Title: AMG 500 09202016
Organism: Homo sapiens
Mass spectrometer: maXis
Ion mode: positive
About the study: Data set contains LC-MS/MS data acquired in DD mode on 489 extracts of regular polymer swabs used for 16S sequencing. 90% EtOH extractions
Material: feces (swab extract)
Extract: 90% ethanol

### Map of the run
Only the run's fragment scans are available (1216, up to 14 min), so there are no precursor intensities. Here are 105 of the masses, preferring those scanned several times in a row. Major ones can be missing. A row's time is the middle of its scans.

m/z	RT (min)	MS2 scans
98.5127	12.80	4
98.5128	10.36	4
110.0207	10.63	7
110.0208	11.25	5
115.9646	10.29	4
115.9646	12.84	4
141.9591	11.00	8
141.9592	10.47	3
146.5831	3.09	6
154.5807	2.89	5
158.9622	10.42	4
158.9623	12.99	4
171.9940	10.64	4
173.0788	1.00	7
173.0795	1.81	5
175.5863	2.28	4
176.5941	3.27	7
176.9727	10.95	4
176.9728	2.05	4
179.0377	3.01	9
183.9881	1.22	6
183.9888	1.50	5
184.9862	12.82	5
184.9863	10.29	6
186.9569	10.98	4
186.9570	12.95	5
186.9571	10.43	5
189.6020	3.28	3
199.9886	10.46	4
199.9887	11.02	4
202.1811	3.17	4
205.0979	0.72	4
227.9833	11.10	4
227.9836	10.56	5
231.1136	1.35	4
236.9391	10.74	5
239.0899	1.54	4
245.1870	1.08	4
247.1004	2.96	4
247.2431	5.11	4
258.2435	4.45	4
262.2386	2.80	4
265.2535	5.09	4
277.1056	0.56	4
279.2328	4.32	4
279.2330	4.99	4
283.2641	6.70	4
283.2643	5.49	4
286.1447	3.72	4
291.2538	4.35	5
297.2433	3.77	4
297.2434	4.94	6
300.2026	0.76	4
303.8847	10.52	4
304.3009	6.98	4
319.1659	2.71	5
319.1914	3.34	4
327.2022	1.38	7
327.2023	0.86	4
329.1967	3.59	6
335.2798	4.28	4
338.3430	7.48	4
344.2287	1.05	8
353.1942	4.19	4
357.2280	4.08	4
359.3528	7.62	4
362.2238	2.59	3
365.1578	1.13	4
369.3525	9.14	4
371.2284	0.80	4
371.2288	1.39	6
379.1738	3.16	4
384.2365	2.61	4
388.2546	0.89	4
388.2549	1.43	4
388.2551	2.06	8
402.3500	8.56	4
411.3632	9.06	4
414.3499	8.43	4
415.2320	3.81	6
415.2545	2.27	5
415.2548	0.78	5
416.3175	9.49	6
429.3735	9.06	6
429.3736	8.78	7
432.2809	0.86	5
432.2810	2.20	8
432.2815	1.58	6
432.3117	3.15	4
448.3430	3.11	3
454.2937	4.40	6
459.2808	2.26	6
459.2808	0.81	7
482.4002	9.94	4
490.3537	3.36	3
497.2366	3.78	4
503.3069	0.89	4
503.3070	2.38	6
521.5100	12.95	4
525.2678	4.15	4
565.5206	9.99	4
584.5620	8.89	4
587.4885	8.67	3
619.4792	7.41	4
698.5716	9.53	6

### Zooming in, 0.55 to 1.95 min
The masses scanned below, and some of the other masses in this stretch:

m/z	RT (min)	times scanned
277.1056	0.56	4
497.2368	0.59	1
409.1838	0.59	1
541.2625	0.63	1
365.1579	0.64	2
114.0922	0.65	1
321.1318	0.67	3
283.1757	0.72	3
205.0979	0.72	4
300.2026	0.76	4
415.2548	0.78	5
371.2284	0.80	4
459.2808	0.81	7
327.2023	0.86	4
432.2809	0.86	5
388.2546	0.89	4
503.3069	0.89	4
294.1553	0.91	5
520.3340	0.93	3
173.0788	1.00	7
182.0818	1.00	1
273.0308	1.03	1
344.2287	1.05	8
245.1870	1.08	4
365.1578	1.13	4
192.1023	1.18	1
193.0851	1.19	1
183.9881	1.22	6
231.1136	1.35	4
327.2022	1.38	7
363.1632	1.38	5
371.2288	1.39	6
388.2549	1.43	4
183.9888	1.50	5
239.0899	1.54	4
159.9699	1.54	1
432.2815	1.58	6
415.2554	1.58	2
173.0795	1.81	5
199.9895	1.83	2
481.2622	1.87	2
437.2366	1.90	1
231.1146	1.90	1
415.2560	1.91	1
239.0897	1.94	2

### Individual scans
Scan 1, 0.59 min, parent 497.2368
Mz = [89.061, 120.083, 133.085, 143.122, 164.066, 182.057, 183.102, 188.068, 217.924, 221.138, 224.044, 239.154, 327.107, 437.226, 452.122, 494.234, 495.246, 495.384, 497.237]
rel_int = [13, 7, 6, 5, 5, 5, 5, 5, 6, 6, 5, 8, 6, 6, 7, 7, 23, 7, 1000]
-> Tentative composition C20H42KO11+. This ion alone may not settle the call.

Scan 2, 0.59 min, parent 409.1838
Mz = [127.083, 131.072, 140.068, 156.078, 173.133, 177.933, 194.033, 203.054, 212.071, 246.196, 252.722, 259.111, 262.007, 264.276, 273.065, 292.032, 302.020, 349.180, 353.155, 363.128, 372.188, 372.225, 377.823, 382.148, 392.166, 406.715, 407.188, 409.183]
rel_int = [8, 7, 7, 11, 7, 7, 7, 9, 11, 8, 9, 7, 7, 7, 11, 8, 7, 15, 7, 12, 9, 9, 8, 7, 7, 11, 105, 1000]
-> Fragments with one fitting formula: 173.133 C13H17+. Formula: undetermined. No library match.

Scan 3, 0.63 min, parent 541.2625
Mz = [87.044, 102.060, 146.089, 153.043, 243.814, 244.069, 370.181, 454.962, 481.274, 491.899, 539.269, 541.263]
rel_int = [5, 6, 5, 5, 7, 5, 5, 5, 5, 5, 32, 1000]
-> Tentative composition C22H46KO12+. This ion alone may not settle the call.

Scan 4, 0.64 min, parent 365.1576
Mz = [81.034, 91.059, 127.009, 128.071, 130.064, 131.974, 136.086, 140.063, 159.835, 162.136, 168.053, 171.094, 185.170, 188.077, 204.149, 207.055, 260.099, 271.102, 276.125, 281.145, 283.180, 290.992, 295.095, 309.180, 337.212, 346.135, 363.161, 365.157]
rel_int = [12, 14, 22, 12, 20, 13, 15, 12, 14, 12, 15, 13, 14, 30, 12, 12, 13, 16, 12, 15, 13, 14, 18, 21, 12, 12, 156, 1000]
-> Fragments with one fitting formula: 81.034 C5H5O+. Formula: undetermined. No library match.

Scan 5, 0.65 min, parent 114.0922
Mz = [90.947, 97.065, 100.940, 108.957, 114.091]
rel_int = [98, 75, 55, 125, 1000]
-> Tentative composition C6H12NO+. This scan alone may not settle the call.

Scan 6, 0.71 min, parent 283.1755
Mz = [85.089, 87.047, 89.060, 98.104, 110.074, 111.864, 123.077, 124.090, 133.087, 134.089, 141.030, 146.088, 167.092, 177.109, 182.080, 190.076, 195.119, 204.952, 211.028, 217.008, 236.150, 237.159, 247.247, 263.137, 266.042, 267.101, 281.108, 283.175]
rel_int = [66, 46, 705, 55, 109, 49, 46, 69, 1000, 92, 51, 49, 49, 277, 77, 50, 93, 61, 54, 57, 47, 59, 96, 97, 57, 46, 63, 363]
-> Tentatively Hexaethylene glycol, OCCOCCOCCOCCOCCOCCO (C12H26O7, [M+H]+).
Fragment ions: m/z 283.175 precursor; m/z 167.092 C6H15O5+ (loss of C6H12O2); m/z 133.087 C6H13O3+ (loss of C6H14O4); m/z 89.060 C4H9O2+ (loss of C8H18O5)
Possible structures for C12H26O7 [M+H]+ (probability): Hexaethylene glycol, OCCOCCOCCOCCOCCOCCO (0.56); not listed (0.44)

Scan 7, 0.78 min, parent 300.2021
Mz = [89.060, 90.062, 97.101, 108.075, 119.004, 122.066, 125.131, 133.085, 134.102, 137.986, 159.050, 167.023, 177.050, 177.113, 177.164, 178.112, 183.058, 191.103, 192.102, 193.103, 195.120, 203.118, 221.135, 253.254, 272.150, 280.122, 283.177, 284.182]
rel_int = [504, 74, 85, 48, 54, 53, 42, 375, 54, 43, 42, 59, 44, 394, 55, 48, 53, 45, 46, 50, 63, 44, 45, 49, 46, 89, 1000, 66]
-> Comes out with scan 6, and the two masses fit one molecule, C12H26O7, as [M+H]+ there and [M+NH4]+ here. Tentatively Hexaethylene glycol, OCCOCCOCCOCCOCCOCCO (C12H26O7, [M+NH4]+).
Fragment ions: m/z 283.177 C12H27O7+ (loss of NH3); m/z 97.101 C7H13+; m/z 89.060 C4H9O2+
Possible structures for C12H26O7 [M+NH4]+ (probability): Hexaethylene glycol, OCCOCCOCCOCCOCCOCCO (0.56); not listed (0.44)

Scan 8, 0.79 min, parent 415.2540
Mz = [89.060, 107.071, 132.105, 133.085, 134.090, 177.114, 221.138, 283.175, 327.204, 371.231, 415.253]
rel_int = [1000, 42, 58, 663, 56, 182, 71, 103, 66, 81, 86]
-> [M+H]+ of C18H38O10, probably Nonaethylene glycol, OCCOCCOCCOCCOCCOCCOCCOCCOCCO. This scan alone may not settle the call.
Fragment ions: m/z 415.253 precursor; m/z 371.231 C16H35O9+ (loss of C2H4O); m/z 327.204 C14H31O8+ from *OCCOCCOCCOCCOCCOCCOCCO; m/z 283.175 C12H27O7+ from *OCCOCCOCCOCCOCCOCCO; m/z 221.138 C10H21O5+ from *CCOCCOCCOCCOCCO; m/z 107.071 C4H11O3+ from *OCCOCCO; m/z 89.060 C4H9O2+ from *CCOCCO
Possible structures for C18H38O10 [M+H]+ (probability): Nonaethylene glycol, OCCOCCOCCOCCOCCOCCOCCOCCOCCO (0.89); not listed (0.11)

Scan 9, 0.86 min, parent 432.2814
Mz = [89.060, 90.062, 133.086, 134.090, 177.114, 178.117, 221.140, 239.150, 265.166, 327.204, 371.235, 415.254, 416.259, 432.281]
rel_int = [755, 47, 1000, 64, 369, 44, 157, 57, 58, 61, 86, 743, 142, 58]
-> Appears at about the same time as scan 8, and the two masses fit one molecule, C18H38O10, as [M+H]+ there and [M+NH4]+ here. [M+NH4]+ of C18H38O10, probably Nonaethylene glycol, OCCOCCOCCOCCOCCOCCOCCOCCOCCO.
Fragment ions: m/z 432.281 precursor; m/z 415.254 C18H39O10+ (loss of NH3); m/z 327.204 C14H31O8+ from *OCCOCCOCCOCCOCCOCCOCCO; m/z 239.150 C10H23O6+ from *OCCOCCOCCOCCOCCO; m/z 221.140 C10H21O5+ from *CCOCCOCCOCCOCCO; m/z 177.114 C8H17O4+ from *CCOCCOCCOCCO; m/z 133.086 C6H13O3+ from *CCOCCOCCO; m/z 89.060 C4H9O2+ from *CCOCCO
Possible structures for C18H38O10 [M+NH4]+ (probability): Nonaethylene glycol, OCCOCCOCCOCCOCCOCCOCCOCCOCCO (0.85); not listed (0.15)

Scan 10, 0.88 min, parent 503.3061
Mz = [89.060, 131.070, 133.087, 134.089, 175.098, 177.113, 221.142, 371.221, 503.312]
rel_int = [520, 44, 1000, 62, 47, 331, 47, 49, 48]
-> C22H46O12, [M+H]+: undecaethylene glycol or an isomer (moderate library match). C(COCCOCCOCCO)OCCOCCOCCOCCOCCOCCOCCO.
Fragment ions: m/z 503.312 precursor; m/z 177.113 C8H17O4+; m/z 133.087 C6H13O3+; m/z 131.070 C6H11O3+; m/z 89.060 C4H9O2+

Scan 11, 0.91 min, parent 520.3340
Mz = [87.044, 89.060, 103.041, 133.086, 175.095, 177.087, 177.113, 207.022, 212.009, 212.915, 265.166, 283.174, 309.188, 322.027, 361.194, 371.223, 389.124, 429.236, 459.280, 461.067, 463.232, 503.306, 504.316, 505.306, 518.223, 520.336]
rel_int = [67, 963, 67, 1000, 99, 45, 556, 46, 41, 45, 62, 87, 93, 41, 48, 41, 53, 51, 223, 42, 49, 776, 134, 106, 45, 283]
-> Comes out with scan 10, and together they fit one molecule, C22H46O12, as [M+H]+ there and [M+NH4]+ here. C22H46O12, seen as [M+NH4]+; assigned to undecaethylene glycol, OCCOCCOCCOCCOCCOCCOCCOCCOCCOCCOCCO. Class: Organooxygen compounds.
Fragment ions: m/z 520.336 precursor; m/z 503.306 C22H47O12+ (loss of NH3); m/z 459.280 C20H43O11+ from *OCCOCCOCCOCCOCCOCCOCCOCCOCCOCCO; m/z 265.166 C12H25O6+ from *CCOCCOCCOCCOCCOCCO; m/z 177.113 C8H17O4+ from *CCOCCOCCOCCO; m/z 133.086 C6H13O3+ from *CCOCCOCCO; m/z 89.060 C4H9O2+ from *CCOCCO; m/z 87.044 C4H7O2+
Possible structures for C22H46O12 [M+NH4]+ (probability): undecaethylene glycol, OCCOCCOCCOCCOCCOCCOCCOCCOCCOCCOCCO (0.90); not listed (0.10)

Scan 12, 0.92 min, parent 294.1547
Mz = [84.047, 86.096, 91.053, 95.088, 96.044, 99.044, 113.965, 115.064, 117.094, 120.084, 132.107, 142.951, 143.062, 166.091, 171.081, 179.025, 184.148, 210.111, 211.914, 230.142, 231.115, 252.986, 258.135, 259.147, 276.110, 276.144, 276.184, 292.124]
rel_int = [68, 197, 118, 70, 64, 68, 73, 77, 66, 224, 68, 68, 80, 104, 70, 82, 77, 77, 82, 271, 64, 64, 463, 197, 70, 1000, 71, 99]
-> Ion formula C12H24NO7+; adduct and structure open.
Fragment ions: m/z 276.144 C12H22NO6+ (loss of H2O); m/z 258.135 C12H20NO5+ (loss of 2 H2O); m/z 99.044 C5H7O2+ (loss of C7H17NO5); m/z 96.044 C5H6NO+; m/z 86.096 C5H12N+

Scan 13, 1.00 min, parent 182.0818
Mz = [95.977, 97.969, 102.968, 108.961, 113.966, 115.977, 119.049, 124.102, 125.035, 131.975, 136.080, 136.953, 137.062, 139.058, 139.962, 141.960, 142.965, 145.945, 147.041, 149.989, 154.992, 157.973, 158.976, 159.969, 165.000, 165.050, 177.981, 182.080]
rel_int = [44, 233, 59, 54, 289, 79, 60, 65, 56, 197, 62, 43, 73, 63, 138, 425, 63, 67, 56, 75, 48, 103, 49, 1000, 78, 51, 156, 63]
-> Tentative composition C9H12NO3+. Some main peaks are unassigned, so the spectrum may be mixed.

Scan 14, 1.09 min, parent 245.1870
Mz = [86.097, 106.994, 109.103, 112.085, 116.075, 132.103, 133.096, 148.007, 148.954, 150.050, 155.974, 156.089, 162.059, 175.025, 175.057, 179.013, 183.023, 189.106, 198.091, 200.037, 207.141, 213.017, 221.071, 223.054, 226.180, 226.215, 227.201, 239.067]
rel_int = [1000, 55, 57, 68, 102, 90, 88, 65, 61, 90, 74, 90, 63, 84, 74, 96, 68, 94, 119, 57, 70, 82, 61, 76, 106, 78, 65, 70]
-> C12H25N2O3+; most likely C12H24N2O3 as [M+H]+. No structure assigned.
Fragment ions: m/z 132.103 C6H14NO2+ (loss of C6H11NO); m/z 86.097 C5H12N+ (loss of C7H13NO3)
Possible structures for C12H24N2O3 [M+H]+ (probability): Leucylleucine, CC(C)CC(N)C(=O)NC(CC(C)C)C(=O)O (0.24); H-Leu-Ile-OH, CCC(C)C(NC(=O)C(N)CC(C)C)C(=O)O (0.07); H-Ile-Leu-OH, CCC(C)C(N)C(=O)NC(CC(C)C)C(=O)O (0.03); not listed (0.66)

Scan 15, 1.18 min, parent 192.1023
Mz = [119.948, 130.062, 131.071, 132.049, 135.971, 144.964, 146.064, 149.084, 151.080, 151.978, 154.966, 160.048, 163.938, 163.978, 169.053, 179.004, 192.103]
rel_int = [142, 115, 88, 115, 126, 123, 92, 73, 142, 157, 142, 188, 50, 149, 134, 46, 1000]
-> Tentative composition C11H14NO2+.

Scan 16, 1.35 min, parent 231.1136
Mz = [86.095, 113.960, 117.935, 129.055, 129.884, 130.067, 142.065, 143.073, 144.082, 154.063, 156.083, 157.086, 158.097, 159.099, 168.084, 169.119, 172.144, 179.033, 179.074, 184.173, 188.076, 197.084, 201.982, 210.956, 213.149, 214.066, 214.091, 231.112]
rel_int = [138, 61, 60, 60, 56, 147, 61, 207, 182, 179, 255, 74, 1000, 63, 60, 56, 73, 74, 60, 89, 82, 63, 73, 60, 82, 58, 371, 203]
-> C13H15N2O2+; most likely C13H14N2O2 as [M+H]+. No structure assigned.
Fragment ions: m/z 231.112 precursor; m/z 158.097 C11H12N+ (loss of C2H3NO2); m/z 144.082 C10H10N+ (loss of C3H5NO2); m/z 143.073 C10H9N+•; m/z 142.065 C10H8N+ (loss of C3H7NO2)
Possible structures for C13H14N2O2 [M+H]+ (probability): Tetrahydroharman-3-carboxylic acid, CC1NC(C(=O)O)Cc2c1[nH]c1ccccc21 (0.45); N-[2-(2-methyl-1H-indol-3-yl)ethyl]-2-oxoacetamide, Cc1[nH]c2ccccc2c1CCNC(=O)C=O (0.03); not listed (0.52)

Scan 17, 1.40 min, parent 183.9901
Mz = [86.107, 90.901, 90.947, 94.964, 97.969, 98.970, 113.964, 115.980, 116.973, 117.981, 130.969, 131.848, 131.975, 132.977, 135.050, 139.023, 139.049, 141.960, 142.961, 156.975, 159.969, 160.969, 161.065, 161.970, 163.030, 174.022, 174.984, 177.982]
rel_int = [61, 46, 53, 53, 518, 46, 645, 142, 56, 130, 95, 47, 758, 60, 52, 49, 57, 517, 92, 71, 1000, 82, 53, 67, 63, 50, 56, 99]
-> Reads as inorganic or metal-containing ion.

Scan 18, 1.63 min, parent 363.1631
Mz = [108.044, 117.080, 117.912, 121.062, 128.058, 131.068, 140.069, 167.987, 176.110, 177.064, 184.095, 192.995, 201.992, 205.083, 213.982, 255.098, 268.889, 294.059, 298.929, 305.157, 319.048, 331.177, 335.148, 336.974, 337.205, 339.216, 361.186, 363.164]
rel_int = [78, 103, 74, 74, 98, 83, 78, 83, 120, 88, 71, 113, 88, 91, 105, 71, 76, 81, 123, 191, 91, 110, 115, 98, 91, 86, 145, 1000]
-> Formula: undetermined. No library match.

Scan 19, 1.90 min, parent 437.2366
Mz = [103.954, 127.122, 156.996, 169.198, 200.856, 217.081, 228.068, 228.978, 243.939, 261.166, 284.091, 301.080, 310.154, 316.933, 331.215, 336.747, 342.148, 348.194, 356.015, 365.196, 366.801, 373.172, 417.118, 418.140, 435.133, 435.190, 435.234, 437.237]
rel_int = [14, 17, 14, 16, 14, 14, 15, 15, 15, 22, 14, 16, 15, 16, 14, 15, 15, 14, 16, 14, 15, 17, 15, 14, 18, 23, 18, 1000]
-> Tentative composition C18H38NaO10+. This ion alone may not settle the call.

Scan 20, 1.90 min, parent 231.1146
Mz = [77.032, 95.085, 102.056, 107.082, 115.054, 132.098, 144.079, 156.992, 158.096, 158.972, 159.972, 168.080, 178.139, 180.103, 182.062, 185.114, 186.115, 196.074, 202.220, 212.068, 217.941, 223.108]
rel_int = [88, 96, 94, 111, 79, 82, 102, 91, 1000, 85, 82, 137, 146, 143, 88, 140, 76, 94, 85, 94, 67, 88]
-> Tentative composition C13H15N2O2+. This scan alone may not settle the call.

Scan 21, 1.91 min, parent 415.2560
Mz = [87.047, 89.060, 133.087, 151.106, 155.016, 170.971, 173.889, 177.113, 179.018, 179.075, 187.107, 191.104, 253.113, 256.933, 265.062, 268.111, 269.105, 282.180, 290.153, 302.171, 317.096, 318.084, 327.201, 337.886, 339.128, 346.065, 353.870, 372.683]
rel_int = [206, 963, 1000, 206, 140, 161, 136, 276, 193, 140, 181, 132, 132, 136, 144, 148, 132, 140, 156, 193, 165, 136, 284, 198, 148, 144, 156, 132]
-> [M+H]+ of C18H38O10, probably Nonaethylene glycol, OCCOCCOCCOCCOCCOCCOCCOCCOCCO. Some main peaks are unassigned, so the spectrum may be mixed.

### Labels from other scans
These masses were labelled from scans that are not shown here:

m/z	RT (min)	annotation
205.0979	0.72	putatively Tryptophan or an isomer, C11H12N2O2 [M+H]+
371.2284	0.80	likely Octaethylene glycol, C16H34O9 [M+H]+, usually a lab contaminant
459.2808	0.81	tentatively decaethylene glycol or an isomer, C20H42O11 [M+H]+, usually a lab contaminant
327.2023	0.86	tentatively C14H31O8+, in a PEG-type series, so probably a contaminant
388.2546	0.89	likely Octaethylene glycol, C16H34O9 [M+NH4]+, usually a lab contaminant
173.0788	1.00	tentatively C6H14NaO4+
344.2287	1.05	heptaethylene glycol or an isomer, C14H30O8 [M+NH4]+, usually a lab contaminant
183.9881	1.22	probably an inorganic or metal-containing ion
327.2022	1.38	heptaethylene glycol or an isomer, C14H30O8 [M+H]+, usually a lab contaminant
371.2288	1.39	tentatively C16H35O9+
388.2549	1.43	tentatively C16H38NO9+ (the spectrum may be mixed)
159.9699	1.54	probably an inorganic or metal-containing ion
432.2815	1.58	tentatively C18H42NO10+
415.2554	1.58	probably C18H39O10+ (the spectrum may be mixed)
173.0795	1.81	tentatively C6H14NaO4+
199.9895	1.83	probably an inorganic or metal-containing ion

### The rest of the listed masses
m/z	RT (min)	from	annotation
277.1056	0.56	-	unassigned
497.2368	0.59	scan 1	tentatively C20H42KO11+
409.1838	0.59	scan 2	unassigned
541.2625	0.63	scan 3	tentatively C22H46KO12+
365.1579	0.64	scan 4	unassigned
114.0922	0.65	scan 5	tentatively C6H12NO+
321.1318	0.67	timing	probably [M+K]+ of the molecule that gives 283.1757 (tentatively Hexaethylene glycol), usually a lab contaminant
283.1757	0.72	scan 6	tentatively Hexaethylene glycol, C12H26O7 [M+H]+, usually a lab contaminant
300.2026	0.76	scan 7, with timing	probably [M+NH4]+ of the molecule that gives 283.1757 (tentatively Hexaethylene glycol), usually a lab contaminant
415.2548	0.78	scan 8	likely Nonaethylene glycol, C18H38O10 [M+H]+, usually a lab contaminant
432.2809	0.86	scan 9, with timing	probably [M+NH4]+ of the molecule that gives 415.2548 (likely Nonaethylene glycol), usually a lab contaminant
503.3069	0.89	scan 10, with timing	probably [M+H]+ of the molecule that gives 520.3340 (undecaethylene glycol), usually a lab contaminant
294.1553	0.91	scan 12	C12H24NO7+
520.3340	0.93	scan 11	undecaethylene glycol, C22H46O12 [M+NH4]+, usually a lab contaminant
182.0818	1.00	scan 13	tentatively C9H12NO3+ (the spectrum may be mixed)
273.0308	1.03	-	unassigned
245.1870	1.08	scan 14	probably C12H24N2O3 [M+H]+
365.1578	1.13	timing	probably [M+K]+ of the molecule that gives 344.2287 (heptaethylene glycol or an isomer), usually a lab contaminant
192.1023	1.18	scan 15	tentatively C11H14NO2+
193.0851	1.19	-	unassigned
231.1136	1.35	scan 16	probably C13H14N2O2 [M+H]+
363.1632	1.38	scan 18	unassigned
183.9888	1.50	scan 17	probably an inorganic or metal-containing ion
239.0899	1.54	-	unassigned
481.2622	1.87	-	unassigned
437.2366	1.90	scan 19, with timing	probably [M+Na]+ of the molecule that gives 415.2560 (likely Nonaethylene glycol), usually a lab contaminant
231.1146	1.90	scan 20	tentatively C13H15N2O2+
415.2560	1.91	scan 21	likely Nonaethylene glycol, C18H38O10 [M+H]+ (the spectrum may be mixed), usually a lab contaminant
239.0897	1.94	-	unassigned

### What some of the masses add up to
- At 0.72 min, 3 masses probably come from one molecule, tentatively Hexaethylene glycol (C12H26O7), usually a lab contaminant: 283.1757 [M+H]+, 300.2026 [M+NH4]+ and 321.1318 [M+K]+.
- At 0.78 min, 2 masses probably come from one molecule, likely Nonaethylene glycol (C18H38O10), usually a lab contaminant: 415.2548 [M+H]+ and 432.2809 [M+NH4]+.
- At 0.93 min, 2 masses probably come from one molecule, undecaethylene glycol (C22H46O12), usually a lab contaminant: 520.3340 [M+NH4]+ and 503.3069 [M+H]+.
- At 1.05 min, 2 masses probably come from one molecule, heptaethylene glycol or an isomer (C14H30O8), usually a lab contaminant: 344.2287 [M+NH4]+ and 365.1578 [M+K]+.
- At 1.91 min, 2 masses probably come from one molecule, likely Nonaethylene glycol (C18H38O10), usually a lab contaminant: 415.2560 [M+H]+ and 437.2366 [M+Na]+.